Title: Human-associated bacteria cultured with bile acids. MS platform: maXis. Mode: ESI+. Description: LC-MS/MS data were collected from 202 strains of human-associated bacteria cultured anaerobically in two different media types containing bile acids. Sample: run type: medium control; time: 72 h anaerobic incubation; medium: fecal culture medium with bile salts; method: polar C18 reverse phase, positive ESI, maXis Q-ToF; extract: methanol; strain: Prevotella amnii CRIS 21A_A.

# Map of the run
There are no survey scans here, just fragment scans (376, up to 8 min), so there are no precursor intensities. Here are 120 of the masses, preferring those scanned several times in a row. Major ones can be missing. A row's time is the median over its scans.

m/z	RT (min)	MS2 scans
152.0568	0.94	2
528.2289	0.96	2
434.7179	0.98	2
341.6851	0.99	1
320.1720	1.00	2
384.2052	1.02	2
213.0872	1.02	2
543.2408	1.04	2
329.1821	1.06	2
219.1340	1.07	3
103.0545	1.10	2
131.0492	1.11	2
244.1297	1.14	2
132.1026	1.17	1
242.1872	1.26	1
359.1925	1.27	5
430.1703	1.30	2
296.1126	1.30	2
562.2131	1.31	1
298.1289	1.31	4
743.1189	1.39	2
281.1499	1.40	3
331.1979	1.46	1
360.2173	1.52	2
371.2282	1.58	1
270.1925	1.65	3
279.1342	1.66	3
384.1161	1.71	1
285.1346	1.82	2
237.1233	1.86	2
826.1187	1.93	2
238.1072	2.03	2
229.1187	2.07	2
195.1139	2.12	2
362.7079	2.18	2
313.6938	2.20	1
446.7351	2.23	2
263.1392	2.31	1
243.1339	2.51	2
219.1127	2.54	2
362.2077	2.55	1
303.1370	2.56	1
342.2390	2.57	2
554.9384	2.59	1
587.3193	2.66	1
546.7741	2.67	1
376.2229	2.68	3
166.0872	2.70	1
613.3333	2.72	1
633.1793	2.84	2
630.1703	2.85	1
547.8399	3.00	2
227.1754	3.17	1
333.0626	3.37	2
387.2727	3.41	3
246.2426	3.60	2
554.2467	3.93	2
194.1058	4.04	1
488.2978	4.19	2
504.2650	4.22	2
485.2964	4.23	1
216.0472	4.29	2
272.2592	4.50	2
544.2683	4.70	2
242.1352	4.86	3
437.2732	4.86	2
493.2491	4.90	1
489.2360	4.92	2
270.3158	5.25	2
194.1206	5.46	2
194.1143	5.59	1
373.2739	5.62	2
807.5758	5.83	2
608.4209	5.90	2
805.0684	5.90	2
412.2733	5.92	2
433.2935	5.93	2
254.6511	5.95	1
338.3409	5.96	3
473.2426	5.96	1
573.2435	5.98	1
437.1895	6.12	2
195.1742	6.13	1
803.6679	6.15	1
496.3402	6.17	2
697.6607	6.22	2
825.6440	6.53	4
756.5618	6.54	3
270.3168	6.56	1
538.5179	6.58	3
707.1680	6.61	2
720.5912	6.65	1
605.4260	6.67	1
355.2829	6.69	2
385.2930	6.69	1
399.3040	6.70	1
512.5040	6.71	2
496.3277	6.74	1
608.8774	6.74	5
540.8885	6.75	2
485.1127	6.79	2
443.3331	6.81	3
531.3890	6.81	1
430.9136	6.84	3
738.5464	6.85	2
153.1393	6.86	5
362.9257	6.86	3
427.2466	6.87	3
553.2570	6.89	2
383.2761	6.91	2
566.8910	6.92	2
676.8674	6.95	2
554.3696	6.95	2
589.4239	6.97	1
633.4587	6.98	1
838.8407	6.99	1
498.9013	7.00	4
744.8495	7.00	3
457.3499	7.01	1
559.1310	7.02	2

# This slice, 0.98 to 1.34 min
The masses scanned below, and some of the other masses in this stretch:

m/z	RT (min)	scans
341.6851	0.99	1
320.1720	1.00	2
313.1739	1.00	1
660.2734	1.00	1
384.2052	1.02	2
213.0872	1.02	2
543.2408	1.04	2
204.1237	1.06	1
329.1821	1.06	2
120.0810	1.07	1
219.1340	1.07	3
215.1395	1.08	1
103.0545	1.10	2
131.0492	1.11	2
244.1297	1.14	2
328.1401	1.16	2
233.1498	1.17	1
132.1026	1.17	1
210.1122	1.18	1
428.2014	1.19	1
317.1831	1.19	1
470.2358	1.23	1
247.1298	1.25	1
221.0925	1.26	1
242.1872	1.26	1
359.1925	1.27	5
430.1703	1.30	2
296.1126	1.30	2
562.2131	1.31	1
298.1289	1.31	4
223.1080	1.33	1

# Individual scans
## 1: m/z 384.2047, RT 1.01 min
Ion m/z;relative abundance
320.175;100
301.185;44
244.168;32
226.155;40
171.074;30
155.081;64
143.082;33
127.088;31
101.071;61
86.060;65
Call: Low-mass fragments fit 101.071 C4H9N2O+, 86.060 C4H8NO+. No formula scored well. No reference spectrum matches.

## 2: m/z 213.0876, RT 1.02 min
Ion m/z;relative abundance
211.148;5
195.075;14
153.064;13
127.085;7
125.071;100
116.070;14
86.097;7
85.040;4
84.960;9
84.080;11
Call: Ion formula probably C9H13N2O4+. Estimated probability 0.69.
Annotated peaks: 125.071 C6H9N2O+ loss of C3H4O3; 116.070 C5H10NO2+ loss of C4H3NO2; 85.040 C3H5N2O+; 84.080 C5H10N+

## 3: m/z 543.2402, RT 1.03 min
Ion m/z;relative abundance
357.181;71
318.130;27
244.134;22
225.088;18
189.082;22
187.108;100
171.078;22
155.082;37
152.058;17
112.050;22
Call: Likely formula C22H34N6O10 ([M+H]+, ion C22H35N6O10+). This scan alone may not settle the call. Estimated probability 0.85.
Annotated peaks: 357.181 C20H25N2O4+; 318.130 C12H20N3O7+; 244.134 C15H18NO2+; 187.108 C8H15N2O3+; 155.082 C7H11N2O2+; 152.058 C7H8N2O2+•; 112.050 C4H6N3O+

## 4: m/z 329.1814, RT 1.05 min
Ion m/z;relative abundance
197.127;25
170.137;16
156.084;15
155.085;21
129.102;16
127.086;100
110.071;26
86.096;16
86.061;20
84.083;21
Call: Ion formula probably C14H25N4O5+. This scan alone may not settle the call. Estimated probability 0.75.
Annotated peaks: 155.085 C12H11+; 129.102 C6H13N2O+; 127.086 C6H11N2O+; 110.071 C5H8N3+; 86.096 C5H12N+; 86.061 C4H8NO+

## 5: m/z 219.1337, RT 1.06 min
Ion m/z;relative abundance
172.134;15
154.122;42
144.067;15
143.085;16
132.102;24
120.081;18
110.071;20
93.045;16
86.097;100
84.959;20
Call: Ion formula C9H19N2O4+; adduct and structure open.

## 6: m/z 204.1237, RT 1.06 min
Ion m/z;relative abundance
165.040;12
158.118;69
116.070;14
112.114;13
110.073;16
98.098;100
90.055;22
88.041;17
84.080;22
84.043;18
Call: Ion formula C9H18NO4+; adduct and structure open.

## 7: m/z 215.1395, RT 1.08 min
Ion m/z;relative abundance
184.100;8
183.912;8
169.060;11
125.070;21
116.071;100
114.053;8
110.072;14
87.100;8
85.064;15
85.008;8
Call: Likely formula C10H18N2O3 ([M+H]+, ion C10H19N2O3+). Estimated probability 0.80.
Annotated peaks: 116.071 C5H10NO2+ loss of C5H9NO; 85.064 C5H9O+

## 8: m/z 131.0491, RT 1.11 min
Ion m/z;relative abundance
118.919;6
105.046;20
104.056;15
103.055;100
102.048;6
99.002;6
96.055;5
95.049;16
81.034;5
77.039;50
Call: Ion formula C9H7O+; adduct and structure open. This scan alone may not settle the call. Estimated probability 0.98.
Annotated peaks: 103.055 C8H7+ loss of CO; 77.039 C6H5+ loss of C3H2O

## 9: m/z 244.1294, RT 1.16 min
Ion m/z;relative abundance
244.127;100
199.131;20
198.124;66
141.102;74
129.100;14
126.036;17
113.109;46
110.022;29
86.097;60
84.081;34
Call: Losses from the precursor: CH2O2 to 198.124. Tentative formulas, best first: C10H18N3O4+, score 0.88. Top candidate: [M+H]+ of C10H17N3O4. Under C10H18N3O4+: assigned ions: 198.124 C9H16N3O2+, 141.102 C7H13N2O+, 86.097 C5H12N+, 84.081 C5H10N+. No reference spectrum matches.

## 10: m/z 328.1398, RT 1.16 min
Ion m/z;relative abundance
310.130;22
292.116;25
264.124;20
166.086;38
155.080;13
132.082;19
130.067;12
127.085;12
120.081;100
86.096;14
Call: Likely formula C15H21NO7 ([M+H]+, ion C15H22NO7+). Estimated probability 0.78. Likely class: Carboxylic acids and derivatives.
Annotated peaks: 310.130 C15H20NO6+ loss of H2O; 292.116 C15H18NO5+ loss of 2 H2O; 264.124 C14H18NO4+ loss of CH2O2 + H2O; 166.086 C9H12NO2+; 120.081 C8H10N+; 86.096 C5H12N+

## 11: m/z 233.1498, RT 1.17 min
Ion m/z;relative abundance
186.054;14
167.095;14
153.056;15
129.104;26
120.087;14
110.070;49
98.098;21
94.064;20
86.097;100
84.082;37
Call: Likely formula C10H20N2O4 ([M+H]+, ion C10H21N2O4+).

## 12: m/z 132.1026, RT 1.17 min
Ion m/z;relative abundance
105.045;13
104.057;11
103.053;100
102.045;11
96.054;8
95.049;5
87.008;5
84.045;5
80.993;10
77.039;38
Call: Ion formula probably C6H14NO2+. This scan alone may not settle the call. Much of the strong signal is not assigned to this ion.

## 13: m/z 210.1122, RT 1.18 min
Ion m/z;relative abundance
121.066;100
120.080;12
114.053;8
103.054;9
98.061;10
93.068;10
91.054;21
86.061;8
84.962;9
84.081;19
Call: Ion formula C11H16NO3+; adduct and structure open. This scan alone may not settle the call.

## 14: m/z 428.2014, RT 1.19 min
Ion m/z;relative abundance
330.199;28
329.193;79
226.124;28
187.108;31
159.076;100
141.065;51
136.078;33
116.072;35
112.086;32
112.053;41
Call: Low-mass fragments fit 159.076 C6H11N2O3+, 112.086 C5H10N3+. No formula scored well. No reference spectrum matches.

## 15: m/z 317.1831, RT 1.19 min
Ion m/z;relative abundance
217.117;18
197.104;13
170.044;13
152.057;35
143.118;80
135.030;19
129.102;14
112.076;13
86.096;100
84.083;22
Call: Likely formula C13H24N4O5 ([M+H]+, ion C13H25N4O5+). This scan alone may not settle the call. Estimated probability 0.76.
Candidates for C13H24N4O5 [M+H]+, with the chance of each: Gly-Leu-Gln, CC(C)CC(NC(=O)CN)C(=O)NC(CCC(N)=O)C(=O)O, p=12%; Gly-Ile-Gln, CCC(C)C(NC(=O)CN)C(=O)NC(CCC(N)=O)C(=O)O, p=9%; none of these, p=79%
Annotated peaks: 197.104 C8H13N4O2+; 170.044 C7H8NO4+; 152.057 C7H8N2O2+•; 143.118 C7H15N2O+; 135.030 C5H3N4O+; 129.102 C6H13N2O+; 112.076 C6H10NO+; 86.096 C5H12N+

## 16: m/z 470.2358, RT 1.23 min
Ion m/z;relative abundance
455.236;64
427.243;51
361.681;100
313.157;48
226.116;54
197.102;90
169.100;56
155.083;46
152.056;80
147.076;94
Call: Low-mass fragments fit 169.100 C13H13+, 147.076 C5H11N2O3+. No formula scored well. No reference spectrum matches.

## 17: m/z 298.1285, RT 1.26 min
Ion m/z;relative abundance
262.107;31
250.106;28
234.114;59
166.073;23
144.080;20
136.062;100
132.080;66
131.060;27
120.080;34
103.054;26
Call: Likely formula C14H19NO6 ([M+H]+, ion C14H20NO6+). Estimated probability 0.90.
Candidates for C14H19NO6 [M+H]+, with the chance of each: O=C(O)C(Cc1ccccc1)NCC(=O)C(O)C(O)CO, p=22%; O=C(O)C(Cc1ccccc1)NCC1(O)OCC(O)C1O, p=10%; O=CC(NC(Cc1ccccc1)C(=O)O)C(O)C(O)CO (in silico), p=3%; none of these, p=65%
Annotated peaks: 262.107 C14H16NO4+ loss of 2 H2O; 250.106 C13H16NO4+ loss of CH4O2; 234.114 C13H16NO3+ loss of CH2O2 + H2O; 132.080 C9H10N+; 120.080 C8H10N+; 103.054 C8H7+

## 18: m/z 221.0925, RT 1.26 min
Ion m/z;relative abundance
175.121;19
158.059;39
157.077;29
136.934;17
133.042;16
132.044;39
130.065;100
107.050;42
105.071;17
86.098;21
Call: Ion formula probably C11H13N2O3+.

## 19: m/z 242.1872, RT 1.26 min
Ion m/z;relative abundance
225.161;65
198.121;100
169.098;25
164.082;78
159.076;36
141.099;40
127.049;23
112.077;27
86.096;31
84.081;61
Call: Ion formula probably C12H24N3O2+. This scan alone may not settle the call. Much of the strong signal is not assigned to this ion.

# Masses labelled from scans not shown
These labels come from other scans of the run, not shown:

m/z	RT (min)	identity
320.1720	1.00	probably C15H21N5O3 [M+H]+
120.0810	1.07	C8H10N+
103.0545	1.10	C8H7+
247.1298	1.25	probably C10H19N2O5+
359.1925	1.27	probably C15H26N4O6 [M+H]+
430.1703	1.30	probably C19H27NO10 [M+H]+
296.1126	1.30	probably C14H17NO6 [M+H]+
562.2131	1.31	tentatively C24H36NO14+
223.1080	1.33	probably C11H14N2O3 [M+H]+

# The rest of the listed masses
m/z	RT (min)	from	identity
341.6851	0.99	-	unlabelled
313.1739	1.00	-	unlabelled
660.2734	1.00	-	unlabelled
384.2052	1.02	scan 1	unlabelled
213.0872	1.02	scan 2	tentatively C9H13N2O4+
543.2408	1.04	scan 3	probably C22H34N6O10 [M+H]+
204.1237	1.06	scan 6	probably C9H18NO4+
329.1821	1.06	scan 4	tentatively C14H25N4O5+
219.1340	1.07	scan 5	probably C9H19N2O4+
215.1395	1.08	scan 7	probably C10H18N2O3 [M+H]+
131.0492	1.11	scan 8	probably C9H7O+
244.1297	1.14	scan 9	unlabelled
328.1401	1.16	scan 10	probably C15H21NO7 [M+H]+
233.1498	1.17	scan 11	probably C10H20N2O4 [M+H]+
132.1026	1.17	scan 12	tentatively C6H14NO2+ (the spectrum may be mixed)
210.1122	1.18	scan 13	probably C11H16NO3+
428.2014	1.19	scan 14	unlabelled
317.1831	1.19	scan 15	probably C13H24N4O5 [M+H]+
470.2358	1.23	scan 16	unlabelled
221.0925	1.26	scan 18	tentatively C11H13N2O3+
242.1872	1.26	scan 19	tentatively C12H24N3O2+ (the spectrum may be mixed)
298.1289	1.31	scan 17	probably C14H19NO6 [M+H]+